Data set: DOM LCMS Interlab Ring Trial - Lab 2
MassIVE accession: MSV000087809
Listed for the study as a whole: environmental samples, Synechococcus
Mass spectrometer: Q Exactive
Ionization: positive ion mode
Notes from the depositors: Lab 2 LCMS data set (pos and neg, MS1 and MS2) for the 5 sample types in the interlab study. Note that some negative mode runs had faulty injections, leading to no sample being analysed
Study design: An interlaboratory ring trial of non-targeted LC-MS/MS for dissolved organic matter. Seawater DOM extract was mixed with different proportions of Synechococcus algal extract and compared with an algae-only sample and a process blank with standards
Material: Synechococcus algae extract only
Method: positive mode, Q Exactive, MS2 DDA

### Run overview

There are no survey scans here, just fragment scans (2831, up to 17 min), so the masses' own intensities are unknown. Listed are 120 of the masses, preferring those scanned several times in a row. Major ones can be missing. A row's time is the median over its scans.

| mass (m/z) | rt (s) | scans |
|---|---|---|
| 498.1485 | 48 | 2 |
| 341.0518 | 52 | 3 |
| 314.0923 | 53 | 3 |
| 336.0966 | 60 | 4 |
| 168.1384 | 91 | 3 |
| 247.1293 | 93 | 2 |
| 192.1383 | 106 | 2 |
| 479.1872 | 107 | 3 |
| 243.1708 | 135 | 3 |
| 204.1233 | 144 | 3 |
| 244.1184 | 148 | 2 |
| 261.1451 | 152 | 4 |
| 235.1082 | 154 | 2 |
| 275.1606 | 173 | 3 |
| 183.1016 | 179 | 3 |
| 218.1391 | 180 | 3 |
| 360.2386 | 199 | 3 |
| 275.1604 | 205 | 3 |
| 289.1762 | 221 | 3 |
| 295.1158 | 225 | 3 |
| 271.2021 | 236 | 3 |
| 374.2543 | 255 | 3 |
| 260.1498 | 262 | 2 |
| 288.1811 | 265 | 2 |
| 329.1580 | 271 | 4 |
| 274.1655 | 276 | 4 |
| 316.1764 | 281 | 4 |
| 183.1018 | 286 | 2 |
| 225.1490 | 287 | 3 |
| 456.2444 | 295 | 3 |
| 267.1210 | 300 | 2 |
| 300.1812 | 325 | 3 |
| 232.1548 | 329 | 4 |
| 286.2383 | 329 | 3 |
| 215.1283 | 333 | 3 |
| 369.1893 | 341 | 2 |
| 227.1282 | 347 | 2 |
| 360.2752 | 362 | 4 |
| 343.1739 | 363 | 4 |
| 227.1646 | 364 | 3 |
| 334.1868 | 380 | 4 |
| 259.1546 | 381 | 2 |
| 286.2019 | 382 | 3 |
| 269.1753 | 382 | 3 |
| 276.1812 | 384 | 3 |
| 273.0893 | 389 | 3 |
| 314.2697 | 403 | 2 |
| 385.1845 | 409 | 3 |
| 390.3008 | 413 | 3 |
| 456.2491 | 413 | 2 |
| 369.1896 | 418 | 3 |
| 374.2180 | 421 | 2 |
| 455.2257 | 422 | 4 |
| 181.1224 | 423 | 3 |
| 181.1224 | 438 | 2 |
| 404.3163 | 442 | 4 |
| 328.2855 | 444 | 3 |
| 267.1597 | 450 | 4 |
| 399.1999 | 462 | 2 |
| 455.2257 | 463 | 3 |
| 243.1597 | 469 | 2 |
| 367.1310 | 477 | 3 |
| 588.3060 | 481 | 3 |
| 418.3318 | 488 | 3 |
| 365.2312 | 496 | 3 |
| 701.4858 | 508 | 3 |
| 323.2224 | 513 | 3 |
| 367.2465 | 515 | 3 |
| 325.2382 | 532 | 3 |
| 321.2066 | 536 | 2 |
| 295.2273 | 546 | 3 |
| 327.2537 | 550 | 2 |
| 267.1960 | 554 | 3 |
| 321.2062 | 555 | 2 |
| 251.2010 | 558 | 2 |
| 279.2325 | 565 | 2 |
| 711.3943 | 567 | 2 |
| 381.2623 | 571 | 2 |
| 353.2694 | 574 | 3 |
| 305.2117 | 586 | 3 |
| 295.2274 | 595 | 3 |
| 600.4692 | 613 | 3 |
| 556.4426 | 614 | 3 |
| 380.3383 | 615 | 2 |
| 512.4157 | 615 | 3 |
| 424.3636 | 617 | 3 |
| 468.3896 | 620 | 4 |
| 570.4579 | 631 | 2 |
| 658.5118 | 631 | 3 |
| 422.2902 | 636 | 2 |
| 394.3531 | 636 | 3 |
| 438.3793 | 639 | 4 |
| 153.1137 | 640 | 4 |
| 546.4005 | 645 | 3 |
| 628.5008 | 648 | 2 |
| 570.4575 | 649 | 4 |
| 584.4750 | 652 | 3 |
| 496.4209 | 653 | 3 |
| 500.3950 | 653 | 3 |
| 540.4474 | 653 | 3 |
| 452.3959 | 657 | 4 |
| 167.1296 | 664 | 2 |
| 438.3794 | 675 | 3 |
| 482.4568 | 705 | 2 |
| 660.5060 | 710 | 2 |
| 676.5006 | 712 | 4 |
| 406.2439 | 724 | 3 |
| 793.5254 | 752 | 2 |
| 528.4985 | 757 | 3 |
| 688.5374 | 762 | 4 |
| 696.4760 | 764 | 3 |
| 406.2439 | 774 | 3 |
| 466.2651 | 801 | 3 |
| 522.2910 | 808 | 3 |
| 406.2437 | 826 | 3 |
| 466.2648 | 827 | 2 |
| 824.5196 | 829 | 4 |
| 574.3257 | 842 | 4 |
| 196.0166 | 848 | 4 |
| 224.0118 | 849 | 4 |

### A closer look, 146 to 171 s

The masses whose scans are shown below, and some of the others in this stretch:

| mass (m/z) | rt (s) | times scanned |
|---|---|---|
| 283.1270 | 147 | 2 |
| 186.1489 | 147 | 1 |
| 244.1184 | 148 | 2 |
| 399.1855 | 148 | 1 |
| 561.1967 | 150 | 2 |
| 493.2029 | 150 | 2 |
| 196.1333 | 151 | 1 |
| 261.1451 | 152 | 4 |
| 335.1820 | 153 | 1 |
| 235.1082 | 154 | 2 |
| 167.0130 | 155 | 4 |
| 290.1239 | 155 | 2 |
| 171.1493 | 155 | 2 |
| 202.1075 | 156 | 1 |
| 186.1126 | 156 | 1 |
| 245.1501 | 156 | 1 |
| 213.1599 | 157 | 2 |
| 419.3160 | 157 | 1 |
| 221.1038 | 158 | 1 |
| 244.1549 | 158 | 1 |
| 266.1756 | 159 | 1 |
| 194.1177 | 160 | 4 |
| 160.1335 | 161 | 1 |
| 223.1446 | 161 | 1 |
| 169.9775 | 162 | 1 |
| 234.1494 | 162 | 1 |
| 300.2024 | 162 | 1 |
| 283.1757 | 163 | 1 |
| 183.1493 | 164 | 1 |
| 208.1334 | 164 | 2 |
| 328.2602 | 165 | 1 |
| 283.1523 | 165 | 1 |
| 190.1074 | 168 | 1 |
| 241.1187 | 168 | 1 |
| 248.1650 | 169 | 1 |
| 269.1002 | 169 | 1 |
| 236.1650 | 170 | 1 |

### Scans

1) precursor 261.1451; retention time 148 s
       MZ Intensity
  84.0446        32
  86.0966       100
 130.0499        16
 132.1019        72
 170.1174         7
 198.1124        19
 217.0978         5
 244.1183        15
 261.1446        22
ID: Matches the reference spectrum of gamma-Glutamylleucine. Formula C11H20N2O5, ion [M+H]+, structure CC(C)CC(N=C(O)CCC(N)C(=O)O)C(=O)O. Isomers are not excluded. Compound class: Organic acids and derivatives / Carboxylic acids and derivatives.
Peak assignments: 84.0446: C4H6NO+ | 86.0966: C5H12N+ | 130.0499: C5H8NO3+ | 132.1019: C6H14NO2+ | 170.1174: C9H16NO2+ | 198.1124: C10H16NO3+ | 244.1183: C11H18NO5+ | 261.1446: precursor

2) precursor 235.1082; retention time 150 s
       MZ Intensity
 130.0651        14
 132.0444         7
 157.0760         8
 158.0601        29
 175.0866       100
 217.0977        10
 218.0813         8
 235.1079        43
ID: Likely formula C12H14N2O3 ([M+H]+, ion C12H15N2O3+). Confidence 0.93.
Candidates for C12H14N2O3 [M+H]+, with the chance of each: 15% COC(=O)C(N)CC1C(=O)Nc2ccccc21 (in silico) | 5% COC(=O)CC1c2ccccc2NC(=O)C1N | 5% COC(=O)C1CC2c3ccccc3NOC2N1 | 5% COC(=O)C1CC2(O)c3ccccc3NC2N1 | 70% other
Peak assignments: 130.0651: C9H8N+ | 132.0444: C8H6NO+ | 157.0760: C10H9N2+ | 158.0601: C10H8NO+ | 175.0866: C10H11N2O+ | 217.0977: C12H13N2O2+ | 218.0813: C12H12NO3+ | 235.1079: precursor

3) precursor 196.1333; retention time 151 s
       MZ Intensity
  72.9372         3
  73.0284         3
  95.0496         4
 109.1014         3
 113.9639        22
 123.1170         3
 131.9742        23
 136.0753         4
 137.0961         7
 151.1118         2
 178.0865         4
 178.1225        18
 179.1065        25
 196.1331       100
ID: Best ion formula, uncertain: C11H18NO2+. Confidence 0.77.
Peak assignments: 73.0284: C3H5O2+ | 95.0496: C6H7O+ | 109.1014: C8H13+ | 123.1170: C9H15+ | 136.0753: C8H10NO+ | 151.1118: C10H15O+ | 178.1225: C11H16NO+ | 179.1065: C11H15O2+ | 196.1331: precursor

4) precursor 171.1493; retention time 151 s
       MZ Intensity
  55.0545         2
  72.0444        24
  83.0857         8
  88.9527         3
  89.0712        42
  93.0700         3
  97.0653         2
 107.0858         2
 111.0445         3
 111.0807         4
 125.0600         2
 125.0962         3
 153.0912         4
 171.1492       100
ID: Tentatively 3-Cyclohexyl-1,1-dimethylurea, CN(C)C(=O)NC1CCCCC1 or a related isomer (C9H18N2O, [M+H]+). Confidence 0.54.
Candidates for C9H18N2O [M+H]+, with the chance of each: 31% 3-Cyclohexyl-1,1-dimethylurea, CN(C)C(=O)NC1CCCCC1 | 69% other
Peak assignments: 55.0545: C4H7+ | 72.0444: C3H6NO+ | 83.0857: C6H11+ | 89.0712: C3H9N2O+ | 93.0700: C7H9+ | 97.0653: C6H9O+ | 107.0858: C8H11+ | 111.0807: C7H11O+ | 171.1492: precursor

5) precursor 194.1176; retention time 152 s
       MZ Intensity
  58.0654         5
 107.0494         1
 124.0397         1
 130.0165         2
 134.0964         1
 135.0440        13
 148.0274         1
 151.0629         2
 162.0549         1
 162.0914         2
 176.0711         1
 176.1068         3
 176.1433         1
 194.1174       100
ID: Likely formula C11H15NO2 ([M+H]+, ion C11H16NO2+). Confidence 0.71.
Candidates for C11H15NO2 [M+H]+, with the chance of each: 19% 2-phenyl-2-(propylamino)acetic acid, CCCNC(C(=O)O)c1ccccc1 | 81% other
Peak assignments: 58.0654: C3H8N+ | 107.0494: C7H7O+ | 124.0397: C6H6NO2+ | 134.0964: C9H12N+ | 135.0440: C8H7O2+ | 151.0629: C8H9NO2+• | 162.0914: C10H12NO+ | 176.1068: C11H14NO+ | 194.1174: precursor

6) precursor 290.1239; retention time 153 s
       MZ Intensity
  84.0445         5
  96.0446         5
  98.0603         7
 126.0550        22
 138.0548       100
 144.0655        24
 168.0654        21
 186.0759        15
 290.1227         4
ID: Composition C12H20NO7+; not identified further. Confidence 1.00. Class: Organooxygen compounds.
Peak assignments: 84.0445: C4H6NO+ | 96.0446: C5H6NO+ | 98.0603: C5H8NO+ | 126.0550: C6H8NO2+ | 138.0548: C7H8NO2+ | 144.0655: C6H10NO3+ | 168.0654: C8H10NO3+ | 186.0759: C8H12NO4+ | 290.1227: precursor

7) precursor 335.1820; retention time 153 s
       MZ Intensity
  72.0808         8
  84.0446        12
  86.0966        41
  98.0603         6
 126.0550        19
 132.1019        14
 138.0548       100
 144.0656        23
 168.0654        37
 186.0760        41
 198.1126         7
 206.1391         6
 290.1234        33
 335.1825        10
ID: Best ion formula, uncertain: C14H27N2O7+. Confidence 0.77. Class: Organooxygen compounds.
Peak assignments: 72.0808: C4H10N+ | 84.0446: C4H6NO+ | 86.0966: C5H12N+ | 98.0603: C5H8NO+ | 126.0550: C6H8NO2+ | 132.1019: C6H14NO2+ | 138.0548: C7H8NO2+ | 144.0656: C6H10NO3+ | 168.0654: C8H10NO3+ | 186.0760: C8H12NO4+ | 198.1126: C10H16NO3+ | 206.1391: C9H20NO4+ | 290.1234: C12H20NO7+ | 335.1825: precursor

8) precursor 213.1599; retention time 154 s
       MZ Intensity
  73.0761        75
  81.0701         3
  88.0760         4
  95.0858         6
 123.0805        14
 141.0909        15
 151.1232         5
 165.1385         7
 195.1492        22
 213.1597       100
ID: Composition C11H21N2O2+; not identified further. Confidence 0.99.
Peak assignments: 73.0761: C3H9N2+ | 81.0701: C6H9+ | 88.0760: C4H10NO+ | 95.0858: C7H11+ | 141.0909: C8H13O2+ | 151.1232: C9H15N2+ | 165.1385: C10H17N2+ | 195.1492: C11H19N2O+ | 213.1597: precursor

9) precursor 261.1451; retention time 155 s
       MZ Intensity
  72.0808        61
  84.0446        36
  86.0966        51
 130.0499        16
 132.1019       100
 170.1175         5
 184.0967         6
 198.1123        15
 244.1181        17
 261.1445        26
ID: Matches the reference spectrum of gamma-Glutamylleucine. Formula C11H20N2O5, ion [M+H]+, structure CC(C)CC(N=C(O)CCC(N)C(=O)O)C(=O)O. Isomers are not excluded. Compound class: Organic acids and derivatives / Carboxylic acids and derivatives.
Peak assignments: 84.0446: C4H6NO+ | 86.0966: C5H12N+ | 130.0499: C5H8NO3+ | 132.1019: C6H14NO2+ | 170.1175: C9H16NO2+ | 198.1123: C10H16NO3+ | 244.1181: C11H18NO5+ | 261.1445: precursor

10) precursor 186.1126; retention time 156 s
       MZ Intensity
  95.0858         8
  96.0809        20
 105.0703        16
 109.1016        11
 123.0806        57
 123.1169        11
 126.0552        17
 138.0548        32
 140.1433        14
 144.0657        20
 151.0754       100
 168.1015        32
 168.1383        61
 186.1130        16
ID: Composition C9H16NO3+; not identified further. Confidence 0.97.
Peak assignments: 95.0858: C7H11+ | 96.0809: C6H10N+ | 105.0703: C8H9+ | 109.1016: C8H13+ | 126.0552: C6H8NO2+ | 138.0548: C7H8NO2+ | 144.0657: C6H10NO3+ | 151.0754: C9H11O2+ | 168.1015: C9H14NO2+ | 186.1130: precursor

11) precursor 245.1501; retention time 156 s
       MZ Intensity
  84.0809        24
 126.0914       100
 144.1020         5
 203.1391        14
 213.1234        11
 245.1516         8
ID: Likely formula C11H20N2O4 ([M+H]+, ion C11H21N2O4+). Confidence 0.90. Class: Carboxylic acids and derivatives.
Candidates for C11H20N2O4 [M+H]+, with the chance of each: 15% methyl (2S)-2,6-diacetamidohexanoate, COC(=O)C(CCCCNC(C)=O)NC(C)=O (in silico) | 85% other
Peak assignments: 84.0809: C5H10N+ | 126.0914: C7H12NO+ | 144.1020: C7H14NO2+ | 203.1391: C9H19N2O3+ | 213.1234: C10H17N2O3+ | 245.1516: precursor

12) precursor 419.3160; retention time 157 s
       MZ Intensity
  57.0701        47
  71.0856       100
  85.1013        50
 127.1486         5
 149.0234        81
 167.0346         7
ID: Likely formula C26H42O4 ([M+H]+, ion C26H43O4+). Confidence 0.98. Class: Benzene and substituted derivatives.
Peak assignments: 57.0701: C4H9+ | 71.0856: C5H11+ | 85.1013: C6H13+ | 127.1486: C9H19+ | 149.0234: C8H5O3+ | 167.0346: C8H7O4+

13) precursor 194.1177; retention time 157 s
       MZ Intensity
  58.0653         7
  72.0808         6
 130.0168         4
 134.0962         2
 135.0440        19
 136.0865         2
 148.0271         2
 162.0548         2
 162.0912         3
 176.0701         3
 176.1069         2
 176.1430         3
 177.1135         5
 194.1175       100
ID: Likely formula C11H15NO2 ([M+H]+, ion C11H16NO2+). Confidence 0.82.
Peak assignments: 58.0653: C3H8N+ | 72.0808: C4H10N+ | 134.0962: C9H12N+ | 135.0440: C8H7O2+ | 162.0912: C10H12NO+ | 176.1069: C11H14NO+ | 194.1175: precursor

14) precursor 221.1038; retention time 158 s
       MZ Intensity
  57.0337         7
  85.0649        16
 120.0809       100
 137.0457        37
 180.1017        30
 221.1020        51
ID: By mass alone: 137.0457 C5H5N4O+, 120.0809 C8H10N+, 85.0649 C5H9O+, 57.0337 C3H5O+. No formula scored well. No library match.

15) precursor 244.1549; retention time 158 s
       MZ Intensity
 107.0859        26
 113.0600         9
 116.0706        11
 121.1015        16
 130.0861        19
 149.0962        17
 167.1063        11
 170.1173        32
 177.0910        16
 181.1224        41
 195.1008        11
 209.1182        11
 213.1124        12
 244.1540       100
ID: Composition C12H22NO4+; not identified further. Confidence 0.99.
Peak assignments: 107.0859: C8H11+ | 113.0600: C6H9O2+ | 116.0706: C5H10NO2+ | 130.0861: C6H12NO2+ | 149.0962: C10H13O+ | 167.1063: C10H15O2+ | 170.1173: C9H16NO2+ | 177.0910: C11H13O2+ | 181.1224: C11H17O2+ | 195.1008: C11H15O3+ | 209.1182: C12H17O3+ | 213.1124: C11H17O4+ | 244.1540: precursor

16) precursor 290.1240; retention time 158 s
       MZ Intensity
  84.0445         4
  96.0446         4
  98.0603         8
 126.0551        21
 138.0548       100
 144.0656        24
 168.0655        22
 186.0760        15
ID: Composition C12H20NO7+; not identified further. Confidence 1.00. Class: Organooxygen compounds.
Peak assignments: 84.0445: C4H6NO+ | 96.0446: C5H6NO+ | 98.0603: C5H8NO+ | 126.0551: C6H8NO2+ | 138.0548: C7H8NO2+ | 144.0656: C6H10NO3+ | 168.0655: C8H10NO3+ | 186.0760: C8H12NO4+

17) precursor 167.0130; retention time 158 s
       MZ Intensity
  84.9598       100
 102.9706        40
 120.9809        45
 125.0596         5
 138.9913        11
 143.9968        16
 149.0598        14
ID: Reads as inorganic or metal-containing ion. Confidence 0.80.

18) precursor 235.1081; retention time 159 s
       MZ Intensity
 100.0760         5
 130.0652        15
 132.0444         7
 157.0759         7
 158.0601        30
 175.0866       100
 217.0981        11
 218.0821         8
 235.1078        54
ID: Likely formula C12H14N2O3 ([M+H]+, ion C12H15N2O3+). Confidence 0.93.
Candidates for C12H14N2O3 [M+H]+, with the chance of each: 15% COC(=O)C(N)CC1C(=O)Nc2ccccc21 (in silico) | 5% COC(=O)CC1c2ccccc2NC(=O)C1N | 5% COC(=O)C1CC2c3ccccc3NOC2N1 | 5% COC(=O)C1CC2(O)c3ccccc3NC2N1 | 70% other
Peak assignments: 100.0760: C5H10NO+ | 130.0652: C9H8N+ | 132.0444: C8H6NO+ | 157.0759: C10H9N2+ | 158.0601: C10H8NO+ | 175.0866: C10H11N2O+ | 217.0981: C12H13N2O2+ | 218.0821: C12H12NO3+ | 235.1078: precursor

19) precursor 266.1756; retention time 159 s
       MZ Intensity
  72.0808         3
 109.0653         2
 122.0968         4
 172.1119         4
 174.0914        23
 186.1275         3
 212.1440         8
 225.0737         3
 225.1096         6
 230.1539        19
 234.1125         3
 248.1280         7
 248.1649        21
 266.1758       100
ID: Likely formula C15H23NO3 ([M+H]+, ion C15H24NO3+). Confidence 0.73.
Peak assignments: 72.0808: C4H10N+ | 109.0653: C7H9O+ | 122.0968: C8H12N+ | 172.1119: C12H14N+ | 186.1275: C13H16N+ | 212.1440: C15H18N+ | 230.1539: C15H20NO+ | 248.1649: C15H22NO2+ | 266.1758: precursor

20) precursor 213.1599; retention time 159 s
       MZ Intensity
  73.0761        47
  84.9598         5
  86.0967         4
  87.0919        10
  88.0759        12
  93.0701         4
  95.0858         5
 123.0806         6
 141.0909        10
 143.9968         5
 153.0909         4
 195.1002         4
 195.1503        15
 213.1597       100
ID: Composition C11H21N2O2+; not identified further. Confidence 0.99.
Peak assignments: 73.0761: C3H9N2+ | 86.0967: C5H12N+ | 87.0919: C4H11N2+ | 88.0759: C4H10NO+ | 93.0701: C7H9+ | 95.0858: C7H11+ | 141.0909: C8H13O2+ | 153.0909: C9H13O2+ | 195.1503: C11H19N2O+ | 213.1597: precursor

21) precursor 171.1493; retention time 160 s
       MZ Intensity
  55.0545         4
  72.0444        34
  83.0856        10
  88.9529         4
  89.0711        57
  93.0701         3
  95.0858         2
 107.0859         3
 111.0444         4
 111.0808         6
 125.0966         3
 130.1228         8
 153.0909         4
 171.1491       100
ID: Tentatively 3-Cyclohexyl-1,1-dimethylurea, CN(C)C(=O)NC1CCCCC1 or a related isomer (C9H18N2O, [M+H]+). Confidence 0.54.
Candidates for C9H18N2O [M+H]+, with the chance of each: 31% 3-Cyclohexyl-1,1-dimethylurea, CN(C)C(=O)NC1CCCCC1 | 69% other
Peak assignments: 55.0545: C4H7+ | 72.0444: C3H6NO+ | 83.0856: C6H11+ | 89.0711: C3H9N2O+ | 93.0701: C7H9+ | 95.0858: C7H11+ | 107.0859: C8H11+ | 111.0808: C7H11O+ | 130.1228: C7H16NO+ | 171.1491: precursor

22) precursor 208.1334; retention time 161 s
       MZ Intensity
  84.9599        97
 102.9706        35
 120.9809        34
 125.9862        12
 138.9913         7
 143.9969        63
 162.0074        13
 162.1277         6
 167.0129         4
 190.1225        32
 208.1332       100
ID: Best ion formula, uncertain: C12H18NO2+. Another ion of the same compound would help confirm this. Some main peaks are unassigned, so the spectrum may be mixed.

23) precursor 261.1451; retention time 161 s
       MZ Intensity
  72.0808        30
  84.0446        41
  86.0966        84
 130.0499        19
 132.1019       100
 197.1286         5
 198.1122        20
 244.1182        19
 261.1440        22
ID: gamma-Glutamylleucine, C11H20N2O5, [M+H]+, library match (level 2). SMILES CC(C)CC(N=C(O)CCC(N)C(=O)O)C(=O)O A positional isomer or stereoisomer could give the same spectrum. Compound class: Organic acids and derivatives > Carboxylic acids and derivatives.
Peak assignments: 84.0446: C4H6NO+ | 86.0966: C5H12N+ | 130.0499: C5H8NO3+ | 132.1019: C6H14NO2+ | 198.1122: C10H16NO3+ | 244.1182: C11H18NO5+ | 261.1440: precursor

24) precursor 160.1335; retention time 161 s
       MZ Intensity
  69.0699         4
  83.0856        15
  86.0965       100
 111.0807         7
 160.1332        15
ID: Composition C8H18NO2+; not identified further. Confidence 0.99.
Peak assignments: 69.0699: C5H9+ | 83.0856: C6H11+ | 86.0965: C5H12N+ | 111.0807: C7H11O+ | 160.1332: precursor

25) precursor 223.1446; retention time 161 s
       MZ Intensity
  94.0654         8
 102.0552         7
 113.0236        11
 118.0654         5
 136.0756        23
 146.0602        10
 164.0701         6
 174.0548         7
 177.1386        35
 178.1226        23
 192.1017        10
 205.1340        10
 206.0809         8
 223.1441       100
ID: Composition C12H19N2O2+; not identified further. Confidence 0.94.
Peak assignments: 94.0654: C6H8N+ | 102.0552: C4H8NO2+ | 118.0654: C8H8N+ | 136.0756: C8H10NO+ | 146.0602: C9H8NO+ | 164.0701: C9H10NO2+ | 177.1386: C11H17N2+ | 178.1226: C11H16NO+ | 192.1017: C11H14NO2+ | 205.1340: C12H17N2O+ | 223.1441: precursor

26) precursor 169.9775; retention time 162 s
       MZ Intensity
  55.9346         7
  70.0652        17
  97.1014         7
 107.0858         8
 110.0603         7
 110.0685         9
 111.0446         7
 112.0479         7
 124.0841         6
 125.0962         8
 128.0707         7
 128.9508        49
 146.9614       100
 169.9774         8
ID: Likely iron adduct ion: FeC4H6N2O2+. Confidence 0.73.

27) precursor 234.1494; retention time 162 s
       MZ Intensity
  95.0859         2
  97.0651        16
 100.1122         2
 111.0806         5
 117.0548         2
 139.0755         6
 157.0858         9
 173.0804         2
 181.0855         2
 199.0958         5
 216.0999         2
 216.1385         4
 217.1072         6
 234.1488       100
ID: Composition C14H20NO2+; not identified further. Confidence 0.99.
Peak assignments: 95.0859: C7H11+ | 97.0651: C6H9O+ | 100.1122: C6H14N+ | 111.0806: C7H11O+ | 139.0755: C8H11O2+ | 216.1385: C14H18NO+ | 234.1488: precursor

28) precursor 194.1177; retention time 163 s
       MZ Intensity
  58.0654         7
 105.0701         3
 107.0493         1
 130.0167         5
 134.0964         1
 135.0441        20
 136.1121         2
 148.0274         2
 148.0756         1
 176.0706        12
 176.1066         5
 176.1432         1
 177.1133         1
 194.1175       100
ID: Likely formula C11H15NO2 ([M+H]+, ion C11H16NO2+). Confidence 0.74.
Peak assignments: 58.0654: C3H8N+ | 105.0701: C8H9+ | 107.0493: C7H7O+ | 134.0964: C9H12N+ | 135.0441: C8H7O2+ | 136.1121: C9H14N+ | 148.0756: C9H10NO+ | 176.1066: C11H14NO+ | 194.1175: precursor

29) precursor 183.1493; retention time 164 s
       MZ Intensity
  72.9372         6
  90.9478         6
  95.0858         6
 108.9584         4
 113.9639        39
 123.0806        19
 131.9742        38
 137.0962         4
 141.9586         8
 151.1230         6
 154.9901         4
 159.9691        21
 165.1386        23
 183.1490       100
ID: Best ion formula, uncertain: C10H19N2O+.

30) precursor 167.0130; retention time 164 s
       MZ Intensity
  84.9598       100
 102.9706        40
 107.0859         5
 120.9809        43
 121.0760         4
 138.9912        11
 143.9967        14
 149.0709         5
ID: Reads as inorganic or metal-containing ion. Confidence 0.80.

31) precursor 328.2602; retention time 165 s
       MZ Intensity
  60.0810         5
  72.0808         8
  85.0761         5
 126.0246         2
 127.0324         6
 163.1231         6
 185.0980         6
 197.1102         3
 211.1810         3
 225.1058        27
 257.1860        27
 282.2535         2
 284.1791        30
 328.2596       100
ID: By mass alone: 85.0761 C4H9N2+, 72.0808 C4H10N+, 60.0810 C3H10N+. No formula scored well. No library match.

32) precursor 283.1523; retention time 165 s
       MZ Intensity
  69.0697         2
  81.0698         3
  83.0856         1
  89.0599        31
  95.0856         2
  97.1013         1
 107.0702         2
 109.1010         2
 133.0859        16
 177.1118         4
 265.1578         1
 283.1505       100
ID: Best ion formula, uncertain: C13H24NaO5+. The call may need more than this one scan. Confidence 0.57.
Peak assignments: 69.0697: C5H9+ | 81.0698: C6H9+ | 83.0856: C6H11+ | 89.0599: C4H9O2+ | 95.0856: C7H11+ | 97.1013: C7H13+ | 107.0702: C4H11O3+ | 109.1010: C8H13+ | 133.0859: C6H13O3+ | 177.1118: C8H17O4+ | 283.1505: precursor

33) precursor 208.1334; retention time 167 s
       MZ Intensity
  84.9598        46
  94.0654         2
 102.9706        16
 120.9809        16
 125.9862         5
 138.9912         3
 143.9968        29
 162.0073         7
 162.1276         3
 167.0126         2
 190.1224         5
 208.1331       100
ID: Best ion formula, uncertain: C12H18NO2+. Another ion of the same compound would help confirm this. Some main peaks are unassigned, so the spectrum may be mixed.

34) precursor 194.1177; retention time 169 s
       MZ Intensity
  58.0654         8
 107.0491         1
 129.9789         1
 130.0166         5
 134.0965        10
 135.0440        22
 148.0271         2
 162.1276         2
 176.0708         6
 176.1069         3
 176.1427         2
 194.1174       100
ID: Likely formula C11H15NO2 ([M+H]+, ion C11H16NO2+). Confidence 0.91.
Peak assignments: 58.0654: C3H8N+ | 107.0491: C7H7O+ | 134.0965: C9H12N+ | 135.0440: C8H7O2+ | 176.1069: C11H14NO+ | 194.1174: precursor

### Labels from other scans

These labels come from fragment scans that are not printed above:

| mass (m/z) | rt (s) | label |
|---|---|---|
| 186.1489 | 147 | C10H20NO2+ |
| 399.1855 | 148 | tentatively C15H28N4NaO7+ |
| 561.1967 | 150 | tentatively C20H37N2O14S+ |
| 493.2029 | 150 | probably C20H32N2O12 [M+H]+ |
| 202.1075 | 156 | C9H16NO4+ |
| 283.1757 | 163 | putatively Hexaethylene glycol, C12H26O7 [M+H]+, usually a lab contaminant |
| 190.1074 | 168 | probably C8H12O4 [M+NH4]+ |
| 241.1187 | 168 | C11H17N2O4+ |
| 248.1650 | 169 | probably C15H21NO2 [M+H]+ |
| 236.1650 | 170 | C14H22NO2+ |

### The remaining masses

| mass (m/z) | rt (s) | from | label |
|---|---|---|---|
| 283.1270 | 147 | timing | probably [M+Na]+ of the molecule that gives 261.1451 (putatively gamma-Glutamylleucine or an isomer) |
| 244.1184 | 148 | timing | probably [M+H-NH3]+ of the molecule that gives 261.1451 (putatively gamma-Glutamylleucine or an isomer) |
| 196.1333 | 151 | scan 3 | tentatively C11H18NO2+ |
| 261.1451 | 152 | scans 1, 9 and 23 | putatively gamma-Glutamylleucine or an isomer, C11H20N2O5 [M+H]+ |
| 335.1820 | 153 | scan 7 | tentatively C14H27N2O7+ |
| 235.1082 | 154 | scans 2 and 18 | probably C12H14N2O3 [M+H]+ |
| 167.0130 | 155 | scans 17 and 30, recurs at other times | probably an inorganic or metal-containing ion (perhaps background, or a peak's tail) |
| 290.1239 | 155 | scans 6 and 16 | C12H20NO7+ |
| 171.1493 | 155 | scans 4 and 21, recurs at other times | tentatively 3-Cyclohexyl-1,1-dimethylurea or an isomer, C9H18N2O [M+H]+ (perhaps background, or a peak's tail) |
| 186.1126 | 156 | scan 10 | C9H16NO3+ |
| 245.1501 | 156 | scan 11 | probably C11H20N2O4 [M+H]+ |
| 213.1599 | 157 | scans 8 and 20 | C11H21N2O2+ |
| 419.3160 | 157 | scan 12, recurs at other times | probably C26H42O4 [M+H]+ (perhaps background, or a peak's tail) |
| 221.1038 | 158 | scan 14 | unknown |
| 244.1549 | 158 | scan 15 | C12H22NO4+ |
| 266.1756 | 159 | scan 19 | probably C15H23NO3 [M+H]+ |
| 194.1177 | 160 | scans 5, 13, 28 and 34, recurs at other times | probably C11H15NO2 [M+H]+ (perhaps background, or a peak's tail) |
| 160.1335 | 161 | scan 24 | C8H18NO2+ |
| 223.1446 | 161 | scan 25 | C12H19N2O2+ |
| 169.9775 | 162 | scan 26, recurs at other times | probably an iron adduct ion (perhaps background, or a peak's tail) |
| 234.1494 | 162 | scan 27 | C14H20NO2+ |
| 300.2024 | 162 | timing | probably [M+NH4]+ of the molecule that gives 283.1757 (putatively Hexaethylene glycol), usually a lab contaminant |
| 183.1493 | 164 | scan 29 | tentatively C10H19N2O+ |
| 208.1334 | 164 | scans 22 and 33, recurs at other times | tentatively C12H18NO2+ (the spectrum may be mixed) (perhaps background, or a peak's tail) |
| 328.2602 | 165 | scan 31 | unknown |
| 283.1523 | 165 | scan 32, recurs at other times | tentatively C13H24NaO5+ (perhaps background, or a peak's tail) |
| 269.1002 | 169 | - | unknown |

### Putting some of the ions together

- At 152 s, 3 masses probably come from one molecule, putatively gamma-Glutamylleucine or an isomer (C11H20N2O5): 261.1451 [M+H]+, 283.1270 [M+Na]+ and 244.1184 [M+H-NH3]+.
- At 163 s, 2 masses probably come from one molecule, putatively Hexaethylene glycol (C12H26O7), usually a lab contaminant: 283.1757 [M+H]+ and 300.2024 [M+NH4]+.